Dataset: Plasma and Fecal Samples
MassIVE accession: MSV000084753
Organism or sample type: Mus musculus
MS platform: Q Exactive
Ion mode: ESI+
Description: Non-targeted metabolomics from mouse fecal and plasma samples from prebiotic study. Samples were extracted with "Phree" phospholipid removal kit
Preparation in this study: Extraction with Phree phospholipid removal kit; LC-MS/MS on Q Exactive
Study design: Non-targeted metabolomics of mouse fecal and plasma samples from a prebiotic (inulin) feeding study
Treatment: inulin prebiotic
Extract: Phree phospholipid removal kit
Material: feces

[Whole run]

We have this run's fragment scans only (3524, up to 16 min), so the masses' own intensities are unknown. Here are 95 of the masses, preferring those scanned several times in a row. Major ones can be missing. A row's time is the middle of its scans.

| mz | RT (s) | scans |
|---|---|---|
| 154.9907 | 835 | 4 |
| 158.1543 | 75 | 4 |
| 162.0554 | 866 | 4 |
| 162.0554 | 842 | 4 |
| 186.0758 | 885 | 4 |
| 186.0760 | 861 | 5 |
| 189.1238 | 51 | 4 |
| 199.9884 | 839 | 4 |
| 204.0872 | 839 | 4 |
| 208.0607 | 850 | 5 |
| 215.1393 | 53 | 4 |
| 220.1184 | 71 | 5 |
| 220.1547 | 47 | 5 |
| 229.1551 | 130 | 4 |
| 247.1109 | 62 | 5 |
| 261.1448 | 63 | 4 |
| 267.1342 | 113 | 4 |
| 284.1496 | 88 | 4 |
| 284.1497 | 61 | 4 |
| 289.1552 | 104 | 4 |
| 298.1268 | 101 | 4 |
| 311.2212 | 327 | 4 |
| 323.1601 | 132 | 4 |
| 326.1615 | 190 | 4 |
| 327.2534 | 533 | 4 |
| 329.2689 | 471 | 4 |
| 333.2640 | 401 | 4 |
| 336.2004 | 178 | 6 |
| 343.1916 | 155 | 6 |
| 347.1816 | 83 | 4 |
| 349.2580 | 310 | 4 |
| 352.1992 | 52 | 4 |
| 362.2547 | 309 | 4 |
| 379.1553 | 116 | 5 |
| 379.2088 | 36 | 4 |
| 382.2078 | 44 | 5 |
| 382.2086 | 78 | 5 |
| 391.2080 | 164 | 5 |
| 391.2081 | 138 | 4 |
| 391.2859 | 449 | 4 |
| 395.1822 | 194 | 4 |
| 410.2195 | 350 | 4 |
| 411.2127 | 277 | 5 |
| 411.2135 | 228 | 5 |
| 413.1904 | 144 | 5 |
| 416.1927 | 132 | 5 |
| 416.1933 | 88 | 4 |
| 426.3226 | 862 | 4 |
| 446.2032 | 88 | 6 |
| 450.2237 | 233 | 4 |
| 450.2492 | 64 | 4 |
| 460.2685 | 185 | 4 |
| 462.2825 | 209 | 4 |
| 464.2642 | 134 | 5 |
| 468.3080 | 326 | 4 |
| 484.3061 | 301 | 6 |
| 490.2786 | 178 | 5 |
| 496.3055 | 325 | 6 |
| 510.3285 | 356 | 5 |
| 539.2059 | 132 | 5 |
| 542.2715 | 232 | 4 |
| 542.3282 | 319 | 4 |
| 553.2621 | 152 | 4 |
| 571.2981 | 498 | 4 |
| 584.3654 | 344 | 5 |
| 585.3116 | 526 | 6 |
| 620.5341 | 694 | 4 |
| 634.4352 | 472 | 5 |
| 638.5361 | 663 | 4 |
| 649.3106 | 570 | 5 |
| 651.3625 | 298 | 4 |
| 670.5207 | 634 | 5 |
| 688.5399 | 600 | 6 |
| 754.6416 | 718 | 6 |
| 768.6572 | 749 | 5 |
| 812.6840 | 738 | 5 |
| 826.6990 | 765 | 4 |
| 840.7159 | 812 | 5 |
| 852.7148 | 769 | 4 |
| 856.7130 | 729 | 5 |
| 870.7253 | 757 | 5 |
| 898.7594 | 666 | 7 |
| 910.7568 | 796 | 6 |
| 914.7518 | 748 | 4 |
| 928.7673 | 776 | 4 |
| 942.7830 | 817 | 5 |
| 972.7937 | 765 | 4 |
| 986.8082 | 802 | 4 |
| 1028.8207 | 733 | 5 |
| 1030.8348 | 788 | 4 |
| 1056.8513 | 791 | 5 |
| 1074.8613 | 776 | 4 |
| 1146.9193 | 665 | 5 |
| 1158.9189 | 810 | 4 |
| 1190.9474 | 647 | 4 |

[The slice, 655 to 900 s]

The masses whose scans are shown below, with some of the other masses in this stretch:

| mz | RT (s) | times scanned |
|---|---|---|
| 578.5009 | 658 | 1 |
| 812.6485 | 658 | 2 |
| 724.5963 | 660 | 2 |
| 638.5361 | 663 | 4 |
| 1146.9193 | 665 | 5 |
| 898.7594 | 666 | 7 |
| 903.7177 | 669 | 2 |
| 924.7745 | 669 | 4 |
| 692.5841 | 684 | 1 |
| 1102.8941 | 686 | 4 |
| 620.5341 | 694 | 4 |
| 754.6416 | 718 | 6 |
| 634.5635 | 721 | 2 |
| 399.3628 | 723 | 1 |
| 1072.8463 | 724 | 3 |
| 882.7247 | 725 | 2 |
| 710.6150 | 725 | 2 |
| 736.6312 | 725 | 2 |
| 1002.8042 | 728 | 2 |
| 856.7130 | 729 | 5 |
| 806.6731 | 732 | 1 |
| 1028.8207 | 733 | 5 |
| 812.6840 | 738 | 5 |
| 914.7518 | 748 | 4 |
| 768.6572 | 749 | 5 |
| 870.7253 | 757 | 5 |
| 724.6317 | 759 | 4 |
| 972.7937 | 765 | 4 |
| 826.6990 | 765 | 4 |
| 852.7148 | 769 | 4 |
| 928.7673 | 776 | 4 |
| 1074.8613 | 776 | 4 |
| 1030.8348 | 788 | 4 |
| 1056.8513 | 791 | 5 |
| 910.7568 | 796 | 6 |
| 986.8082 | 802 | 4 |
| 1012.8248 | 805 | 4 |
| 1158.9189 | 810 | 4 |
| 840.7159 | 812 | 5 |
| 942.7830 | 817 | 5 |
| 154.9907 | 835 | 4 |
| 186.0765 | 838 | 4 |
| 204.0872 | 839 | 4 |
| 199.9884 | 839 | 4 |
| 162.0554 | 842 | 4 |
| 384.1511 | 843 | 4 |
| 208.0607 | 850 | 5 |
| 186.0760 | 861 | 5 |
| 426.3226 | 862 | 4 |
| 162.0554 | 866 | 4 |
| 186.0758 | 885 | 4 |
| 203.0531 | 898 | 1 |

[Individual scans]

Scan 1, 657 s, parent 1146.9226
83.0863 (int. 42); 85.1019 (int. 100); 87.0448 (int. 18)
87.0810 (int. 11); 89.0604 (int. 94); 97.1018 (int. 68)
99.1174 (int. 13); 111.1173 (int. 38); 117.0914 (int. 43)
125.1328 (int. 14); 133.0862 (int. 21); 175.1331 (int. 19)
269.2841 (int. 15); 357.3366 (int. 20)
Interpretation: Small ions: 133.0862 C6H13O3+, 125.1328 C9H17+, 117.0914 C6H13O2+, 111.1173 C8H15+, 99.1174 C7H15+, 97.1018 C7H13+, 89.0604 C4H9O2+, 87.0810 C5H11O+, 87.0448 C4H7O2+, 85.1019 C6H13+, 83.0863 C6H11+. Formula: undetermined. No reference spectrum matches.

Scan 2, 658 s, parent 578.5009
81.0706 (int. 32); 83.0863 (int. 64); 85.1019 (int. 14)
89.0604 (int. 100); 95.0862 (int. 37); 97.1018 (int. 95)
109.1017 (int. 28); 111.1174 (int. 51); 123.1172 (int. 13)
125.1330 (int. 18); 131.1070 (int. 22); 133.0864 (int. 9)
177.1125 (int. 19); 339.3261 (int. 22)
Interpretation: Ion formula probably C32H68NO7+. This ion alone may not settle the call.
Annotated peaks:
- 131.1070 C7H15O2+
- 125.1330 C9H17+
- 123.1172 C9H15+
- 111.1174 C8H15+
- 109.1017 C8H13+
- 97.1018 C7H13+
- 95.0862 C7H11+
- 85.1019 C6H13+
- 83.0863 C6H11+
- 81.0706 C6H9+

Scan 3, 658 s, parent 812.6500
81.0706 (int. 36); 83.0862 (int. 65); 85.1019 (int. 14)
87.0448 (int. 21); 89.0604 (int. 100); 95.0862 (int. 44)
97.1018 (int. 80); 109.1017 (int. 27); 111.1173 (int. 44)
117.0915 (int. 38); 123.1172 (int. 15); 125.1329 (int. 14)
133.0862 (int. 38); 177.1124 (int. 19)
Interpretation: Ion formula probably C43H90NO12+.
Annotated peaks:
- 125.1329 C9H17+
- 123.1172 C9H15+
- 117.0915 C6H13O2+
- 111.1173 C8H15+
- 109.1017 C8H13+
- 97.1018 C7H13+
- 95.0862 C7H11+
- 87.0448 C4H7O2+
- 85.1019 C6H13+
- 83.0862 C6H11+
- 81.0706 C6H9+

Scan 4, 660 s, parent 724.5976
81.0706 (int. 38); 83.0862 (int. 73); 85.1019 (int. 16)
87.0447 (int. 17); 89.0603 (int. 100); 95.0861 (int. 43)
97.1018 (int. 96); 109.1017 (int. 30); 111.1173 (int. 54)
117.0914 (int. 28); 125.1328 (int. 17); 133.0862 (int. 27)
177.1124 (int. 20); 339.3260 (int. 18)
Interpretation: Ion formula probably C39H82NO10+.
Possible structures for C39H78O10 [M+NH4]+ (probability):
- 0.07 CCCCCCCCC=CCCCCCCCCOCCOCCOCCOCCOCCOCCOCCOCCOCCOC(C)C (in silico)
- 0.06 C=CCOCCOCCOCCOCCOCCOCCOCCOCCOCCOCCCCCCCCCCCCCCCCCC
- 0.87 other
Annotated peaks:
- 339.3260 C22H43O2+
- 125.1328 C9H17+
- 117.0914 C6H13O2+
- 111.1173 C8H15+
- 109.1017 C8H13+
- 97.1018 C7H13+
- 95.0861 C7H11+
- 87.0447 C4H7O2+
- 85.1019 C6H13+
- 83.0862 C6H11+
- 81.0706 C6H9+

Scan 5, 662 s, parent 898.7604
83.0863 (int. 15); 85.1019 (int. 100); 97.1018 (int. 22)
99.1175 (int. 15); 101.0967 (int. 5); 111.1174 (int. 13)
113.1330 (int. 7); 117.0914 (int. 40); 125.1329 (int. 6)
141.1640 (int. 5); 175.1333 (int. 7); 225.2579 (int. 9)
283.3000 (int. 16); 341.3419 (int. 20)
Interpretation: Ion C49H104NO12+, likely [M+NH4]+ of C49H100O12; structure open.
Possible structures for C49H100O12 [M+NH4]+ (probability):
- 0.16 CCCCCCCCCCCCCCCCOCC(C)OCC(C)OCC(C)OCC(C)OCC(C)OCC(C)OCC(C)OCC(C)OCC(C)OCC(C)OCC(C)O (in silico)
- 0.84 other
Annotated peaks:
- 341.3419 C22H45O2+
- 283.3000 C19H39O+
- 225.2579 C16H33+
- 175.1333 C9H19O3+
- 141.1640 C10H21+
- 125.1329 C9H17+
- 117.0914 C6H13O2+
- 113.1330 C8H17+
- 111.1174 C8H15+
- 101.0967 C6H13O+
- 99.1175 C7H15+
- 97.1018 C7H13+
- 85.1019 C6H13+
- 83.0863 C6H11+

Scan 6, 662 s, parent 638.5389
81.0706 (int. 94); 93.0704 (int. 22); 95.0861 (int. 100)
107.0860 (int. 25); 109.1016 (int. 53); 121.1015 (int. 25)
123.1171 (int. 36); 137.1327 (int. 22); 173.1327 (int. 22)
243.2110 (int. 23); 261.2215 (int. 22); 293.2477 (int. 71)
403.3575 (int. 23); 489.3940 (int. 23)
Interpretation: Ion C38H72NO6+, likely [M+NH4]+ of C38H68O6; structure open.
Annotated peaks:
- 403.3575 C27H47O2+
- 293.2477 C19H33O2+
- 261.2215 C18H29O+
- 243.2110 C18H27+
- 173.1327 C13H17+
- 137.1327 C10H17+
- 123.1171 C9H15+
- 121.1015 C9H13+
- 109.1016 C8H13+
- 107.0860 C8H11+
- 95.0861 C7H11+
- 93.0704 C7H9+
- 81.0706 C6H9+

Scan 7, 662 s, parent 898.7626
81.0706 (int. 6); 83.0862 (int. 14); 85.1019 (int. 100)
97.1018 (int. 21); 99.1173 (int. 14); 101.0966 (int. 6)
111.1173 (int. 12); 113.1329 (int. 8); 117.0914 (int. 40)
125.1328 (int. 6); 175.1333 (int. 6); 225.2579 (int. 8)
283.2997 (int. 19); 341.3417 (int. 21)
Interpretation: Ion C49H104NO12+, likely [M+NH4]+ of C49H100O12; structure open.
Possible structures for C49H100O12 [M+NH4]+ (probability):
- 0.16 CCCCCCCCCCCCCCCCOCC(C)OCC(C)OCC(C)OCC(C)OCC(C)OCC(C)OCC(C)OCC(C)OCC(C)OCC(C)OCC(C)O (in silico)
- 0.84 other
Annotated peaks:
- 341.3417 C22H45O2+
- 283.2997 C19H39O+
- 225.2579 C16H33+
- 175.1333 C9H19O3+
- 125.1328 C9H17+
- 117.0914 C6H13O2+
- 113.1329 C8H17+
- 111.1173 C8H15+
- 101.0966 C6H13O+
- 99.1173 C7H15+
- 97.1018 C7H13+
- 85.1019 C6H13+
- 83.0862 C6H11+
- 81.0706 C6H9+

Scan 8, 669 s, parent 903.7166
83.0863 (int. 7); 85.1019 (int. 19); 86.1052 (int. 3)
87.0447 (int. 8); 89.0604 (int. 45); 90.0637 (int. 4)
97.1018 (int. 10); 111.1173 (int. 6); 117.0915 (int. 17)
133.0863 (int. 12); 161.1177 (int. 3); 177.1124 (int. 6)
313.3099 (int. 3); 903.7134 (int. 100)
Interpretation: Comes out with scan 5, and the two masses fit one molecule, C49H100O12, as [M+NH4]+ there and [M+Na]+ here. That would make the ion C49H100NaO12+.
Annotated peaks:
- 903.7134 C49H100NaO12+ precursor
- 313.3099 C20H41O2+
- 161.1177 C8H17O3+
- 117.0915 C6H13O2+
- 111.1173 C8H15+
- 97.1018 C7H13+
- 87.0447 C4H7O2+
- 85.1019 C6H13+
- 83.0863 C6H11+

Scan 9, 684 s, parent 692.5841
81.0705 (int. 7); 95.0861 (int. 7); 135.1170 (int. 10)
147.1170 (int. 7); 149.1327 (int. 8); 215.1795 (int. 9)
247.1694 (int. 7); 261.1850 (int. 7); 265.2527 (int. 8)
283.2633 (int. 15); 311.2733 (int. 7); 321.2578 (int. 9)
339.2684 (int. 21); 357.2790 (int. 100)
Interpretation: Ion C42H78NO6+, likely [M+NH4]+ of C42H74O6; structure open.
Possible structures for C42H74O6 [M+NH4]+ (probability):
- 0.05 CCCCCCC(O)CCCCCCCCCCC(=O)OC1CCC2(C)C(C1)CC(O)C1C2CCC2(C)C(C(C)CCC(=O)O)CCC12 (in silico)
- 0.05 CCCCCCC(O)CCCCCCCCCCC(=O)OC1CCC2(C)C(CCC3C2CC(O)C2(C)C(C(C)CCC(=O)O)CCC32)C1 (in silico)
- 0.90 other
Annotated peaks:
- 357.2790 C24H37O2+
- 339.2684 C24H35O+
- 321.2578 C24H33+
- 311.2733 C23H35+
- 283.2633 C18H35O2+
- 265.2527 C18H33O+
- 261.1850 C17H25O2+
- 247.1694 C16H23O2+
- 215.1795 C16H23+
- 149.1327 C11H17+
- 147.1170 C11H15+
- 135.1170 C10H15+
- 95.0861 C7H11+
- 81.0705 C6H9+

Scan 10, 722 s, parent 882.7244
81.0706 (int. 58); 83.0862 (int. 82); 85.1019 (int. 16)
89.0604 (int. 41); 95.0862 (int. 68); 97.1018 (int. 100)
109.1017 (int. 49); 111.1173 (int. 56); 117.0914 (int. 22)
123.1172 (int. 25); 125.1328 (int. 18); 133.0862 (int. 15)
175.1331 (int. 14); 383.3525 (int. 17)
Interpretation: Ion formula probably C48H100NO12+. This ion alone may not settle the call.
Annotated peaks:
- 383.3525 C24H47O3+
- 175.1331 C9H19O3+
- 125.1328 C9H17+
- 123.1172 C9H15+
- 117.0914 C6H13O2+
- 111.1173 C8H15+
- 109.1017 C8H13+
- 97.1018 C7H13+
- 95.0862 C7H11+
- 85.1019 C6H13+
- 83.0862 C6H11+
- 81.0706 C6H9+

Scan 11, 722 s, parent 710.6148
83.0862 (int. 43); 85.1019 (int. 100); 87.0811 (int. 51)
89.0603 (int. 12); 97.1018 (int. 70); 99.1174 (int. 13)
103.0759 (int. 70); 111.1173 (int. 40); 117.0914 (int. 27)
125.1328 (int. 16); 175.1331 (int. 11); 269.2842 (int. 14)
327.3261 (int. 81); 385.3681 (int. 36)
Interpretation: Ion formula probably C39H84NO9+.
Annotated peaks:
- 385.3681 C24H49O3+
- 327.3261 C21H43O2+
- 269.2842 C18H37O+
- 175.1331 C9H19O3+
- 125.1328 C9H17+
- 117.0914 C6H13O2+
- 111.1173 C8H15+
- 103.0759 C5H11O2+
- 99.1174 C7H15+
- 97.1018 C7H13+
- 87.0811 C5H11O+
- 85.1019 C6H13+
- 83.0862 C6H11+

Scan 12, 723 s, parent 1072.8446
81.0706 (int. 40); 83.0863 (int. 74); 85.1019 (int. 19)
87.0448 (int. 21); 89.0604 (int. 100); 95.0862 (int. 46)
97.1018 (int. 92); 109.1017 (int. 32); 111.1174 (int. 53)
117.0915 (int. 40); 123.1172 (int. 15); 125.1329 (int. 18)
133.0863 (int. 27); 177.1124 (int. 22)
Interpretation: Small ions: 133.0863 C6H13O3+, 125.1329 C9H17+, 123.1172 C9H15+, 117.0915 C6H13O2+, 111.1174 C8H15+, 109.1017 C8H13+, 97.1018 C7H13+, 95.0862 C7H11+, 89.0604 C4H9O2+, 87.0448 C4H7O2+, 85.1019 C6H13+, 83.0863 C6H11+, 81.0706 C6H9+. Formula: undetermined. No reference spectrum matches.

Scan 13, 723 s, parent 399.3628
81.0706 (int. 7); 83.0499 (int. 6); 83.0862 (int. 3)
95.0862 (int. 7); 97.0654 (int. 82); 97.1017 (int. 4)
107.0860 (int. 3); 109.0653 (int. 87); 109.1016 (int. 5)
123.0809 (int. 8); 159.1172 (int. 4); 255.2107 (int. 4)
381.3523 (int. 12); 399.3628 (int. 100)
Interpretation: [M+H]+ of C28H46O; best candidate, uncertain: campest-4-en-3-one, CC(C)C(C)CCC(C)C1CCC2C3CCC4=CC(=O)CCC4(C)C3CCC12C.
Possible structures for C28H46O [M+H]+ (probability):
- 0.70 campest-4-en-3-one, CC(C)C(C)CCC(C)C1CCC2C3CCC4=CC(=O)CCC4(C)C3CCC12C
- 0.03 CCC(C)CCCC(C)C1CCC2C3CCC4=CC(=O)CCC4(C)C3CCC12C
- 0.27 other
Annotated peaks:
- 399.3628 C28H47O+ precursor
- 381.3523 C28H45+ loss of H2O
- 255.2107 C19H27+ loss of C9H20O
- 159.1172 C12H15+
- 123.0809 C8H11O+
- 109.1016 C8H13+
- 109.0653 C7H9O+
- 97.1017 C7H13+
- 97.0654 C6H9O+
- 95.0862 C7H11+
- 83.0499 C5H7O+
- 81.0706 C6H9+

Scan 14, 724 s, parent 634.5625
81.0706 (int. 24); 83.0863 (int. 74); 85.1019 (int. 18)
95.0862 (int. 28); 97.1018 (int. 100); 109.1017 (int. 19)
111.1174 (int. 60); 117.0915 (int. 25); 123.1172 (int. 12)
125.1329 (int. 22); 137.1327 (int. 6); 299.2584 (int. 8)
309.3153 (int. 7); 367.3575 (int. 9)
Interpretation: Ion formula probably C36H76NO7+.
Possible structures for C36H72O7 [M+NH4]+ (probability):
- 0.15 CCCCCCCCC=CCCCCCCCCOCC(C)OCC(C)OCC(C)OCC(C)OCC(C)OCC(C)O (in silico)
- 0.85 other
Annotated peaks:
- 309.3153 C21H41O+
- 299.2584 C18H35O3+
- 137.1327 C10H17+
- 125.1329 C9H17+
- 123.1172 C9H15+
- 117.0915 C6H13O2+
- 111.1174 C8H15+
- 109.1017 C8H13+
- 97.1018 C7H13+
- 95.0862 C7H11+
- 85.1019 C6H13+
- 83.0863 C6H11+
- 81.0706 C6H9+

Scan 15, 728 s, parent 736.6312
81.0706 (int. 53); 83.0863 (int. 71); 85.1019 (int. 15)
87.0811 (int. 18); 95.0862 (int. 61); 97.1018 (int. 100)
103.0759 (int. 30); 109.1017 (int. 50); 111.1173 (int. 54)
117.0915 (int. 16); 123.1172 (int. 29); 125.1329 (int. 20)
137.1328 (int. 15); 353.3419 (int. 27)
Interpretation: Ion formula probably C41H86NO9+. This ion alone may not settle the call.
Annotated peaks:
- 353.3419 C23H45O2+
- 137.1328 C10H17+
- 125.1329 C9H17+
- 123.1172 C9H15+
- 117.0915 C6H13O2+
- 111.1173 C8H15+
- 109.1017 C8H13+
- 103.0759 C5H11O2+
- 97.1018 C7H13+
- 95.0862 C7H11+
- 87.0811 C5H11O+
- 85.1019 C6H13+
- 83.0863 C6H11+
- 81.0706 C6H9+

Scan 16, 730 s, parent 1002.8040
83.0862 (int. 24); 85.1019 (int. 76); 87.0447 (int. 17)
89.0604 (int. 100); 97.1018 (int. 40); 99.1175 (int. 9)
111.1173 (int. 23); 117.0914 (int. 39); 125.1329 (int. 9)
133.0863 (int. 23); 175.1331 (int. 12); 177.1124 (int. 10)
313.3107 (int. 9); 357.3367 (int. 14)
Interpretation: Ion formula probably C53H112NO15+.
Annotated peaks:
- 357.3367 C22H45O3+
- 313.3107 C20H41O2+
- 175.1331 C9H19O3+
- 125.1329 C9H17+
- 117.0914 C6H13O2+
- 111.1173 C8H15+
- 99.1175 C7H15+
- 97.1018 C7H13+
- 87.0447 C4H7O2+
- 85.1019 C6H13+
- 83.0862 C6H11+

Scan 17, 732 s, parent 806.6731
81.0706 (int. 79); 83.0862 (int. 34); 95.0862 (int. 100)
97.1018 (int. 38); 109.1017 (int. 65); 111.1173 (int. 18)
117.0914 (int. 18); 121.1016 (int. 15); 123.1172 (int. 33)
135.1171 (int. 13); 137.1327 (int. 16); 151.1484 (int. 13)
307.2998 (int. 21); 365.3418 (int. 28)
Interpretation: Small ions: 151.1484 C11H19+, 137.1327 C10H17+, 135.1171 C10H15+, 123.1172 C9H15+, 121.1016 C9H13+, 117.0914 C6H13O2+, 111.1173 C8H15+, 109.1017 C8H13+, 97.1018 C7H13+, 95.0862 C7H11+, 83.0862 C6H11+, 81.0706 C6H9+. Formula: undetermined. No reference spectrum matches.

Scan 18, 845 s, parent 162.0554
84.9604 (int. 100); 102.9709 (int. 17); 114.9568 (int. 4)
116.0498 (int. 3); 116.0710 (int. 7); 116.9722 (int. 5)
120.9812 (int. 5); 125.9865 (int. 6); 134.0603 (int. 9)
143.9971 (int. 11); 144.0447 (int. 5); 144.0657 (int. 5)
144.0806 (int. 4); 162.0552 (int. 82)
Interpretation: Ion formula probably C9H8NO2+. Much of the strong signal is not assigned to this ion.

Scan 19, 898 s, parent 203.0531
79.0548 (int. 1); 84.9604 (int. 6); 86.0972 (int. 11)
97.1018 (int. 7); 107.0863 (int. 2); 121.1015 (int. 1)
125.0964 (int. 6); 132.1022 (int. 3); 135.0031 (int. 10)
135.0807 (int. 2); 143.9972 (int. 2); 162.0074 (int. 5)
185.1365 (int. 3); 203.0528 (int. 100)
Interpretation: Small ions: 79.0548 C6H7+. Formula: undetermined. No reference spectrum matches.

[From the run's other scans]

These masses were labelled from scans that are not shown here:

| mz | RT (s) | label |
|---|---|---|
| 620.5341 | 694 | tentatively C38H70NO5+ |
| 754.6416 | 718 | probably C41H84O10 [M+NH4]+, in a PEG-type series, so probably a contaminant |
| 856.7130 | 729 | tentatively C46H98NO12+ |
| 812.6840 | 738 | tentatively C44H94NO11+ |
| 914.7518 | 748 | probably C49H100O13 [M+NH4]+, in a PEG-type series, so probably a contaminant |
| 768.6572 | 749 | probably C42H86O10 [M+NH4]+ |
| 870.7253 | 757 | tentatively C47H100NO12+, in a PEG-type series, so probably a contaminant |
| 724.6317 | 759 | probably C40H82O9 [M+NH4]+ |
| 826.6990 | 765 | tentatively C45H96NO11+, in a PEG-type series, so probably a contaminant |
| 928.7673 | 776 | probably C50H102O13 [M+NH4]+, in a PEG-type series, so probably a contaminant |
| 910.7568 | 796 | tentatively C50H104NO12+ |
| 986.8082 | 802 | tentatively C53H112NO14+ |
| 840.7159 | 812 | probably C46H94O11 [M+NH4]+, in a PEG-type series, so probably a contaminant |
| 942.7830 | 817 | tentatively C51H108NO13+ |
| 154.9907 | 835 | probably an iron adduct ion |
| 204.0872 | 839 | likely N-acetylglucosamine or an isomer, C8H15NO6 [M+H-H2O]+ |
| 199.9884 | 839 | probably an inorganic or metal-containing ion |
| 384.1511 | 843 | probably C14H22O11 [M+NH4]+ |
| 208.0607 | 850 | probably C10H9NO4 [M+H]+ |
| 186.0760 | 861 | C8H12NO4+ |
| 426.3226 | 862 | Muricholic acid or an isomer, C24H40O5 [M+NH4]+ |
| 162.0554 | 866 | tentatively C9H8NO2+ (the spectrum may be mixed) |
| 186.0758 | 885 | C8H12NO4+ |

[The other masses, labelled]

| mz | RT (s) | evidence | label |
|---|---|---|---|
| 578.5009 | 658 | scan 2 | tentatively C32H68NO7+ |
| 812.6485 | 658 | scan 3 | tentatively C43H90NO12+ |
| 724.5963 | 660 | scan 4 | tentatively C39H82NO10+ |
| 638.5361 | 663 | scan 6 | probably C38H68O6 [M+NH4]+ |
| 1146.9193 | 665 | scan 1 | no label |
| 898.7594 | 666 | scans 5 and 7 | probably C49H100O12 [M+NH4]+ |
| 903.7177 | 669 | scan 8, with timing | probably [M+Na]+ of the molecule that gives 898.7594 (C49H100O12) |
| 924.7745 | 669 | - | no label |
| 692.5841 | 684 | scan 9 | probably C42H74O6 [M+NH4]+ |
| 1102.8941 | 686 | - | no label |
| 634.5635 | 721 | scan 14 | tentatively C36H76NO7+ |
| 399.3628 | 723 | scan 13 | tentatively campest-4-en-3-one, C28H46O [M+H]+ |
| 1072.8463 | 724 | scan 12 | no label |
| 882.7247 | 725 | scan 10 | tentatively C48H100NO12+, in a PEG-type series, so probably a contaminant |
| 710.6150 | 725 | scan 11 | tentatively C39H84NO9+, in a PEG-type series, so probably a contaminant |
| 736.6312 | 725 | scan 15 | tentatively C41H86NO9+, in a PEG-type series, so probably a contaminant |
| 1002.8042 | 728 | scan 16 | tentatively C53H112NO15+, in a PEG-type series, so probably a contaminant |
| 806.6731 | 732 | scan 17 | no label |
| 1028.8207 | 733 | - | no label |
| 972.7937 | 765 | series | probably an ethoxylated polymer, one of a series 44.026 Da apart in neutral mass |
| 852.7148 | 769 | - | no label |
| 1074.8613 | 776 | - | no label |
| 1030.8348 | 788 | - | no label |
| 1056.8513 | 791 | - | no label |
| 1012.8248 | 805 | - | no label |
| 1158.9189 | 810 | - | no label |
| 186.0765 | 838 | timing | probably [M+H-2H2O]+ of the molecule that gives 204.0872 (likely N-acetylglucosamine or an isomer) |
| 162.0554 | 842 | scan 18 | tentatively C9H8NO2+ (the spectrum may be mixed) |
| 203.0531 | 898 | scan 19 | no label |

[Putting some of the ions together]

- At 666 s, 2 masses probably come from one molecule, C49H100O12: 898.7594 [M+NH4]+ and 903.7177 [M+Na]+.
- At 839 s, 2 masses probably come from one molecule, likely N-acetylglucosamine or an isomer (C8H15NO6): 204.0872 [M+H-H2O]+ and 186.0765 [M+H-2H2O]+.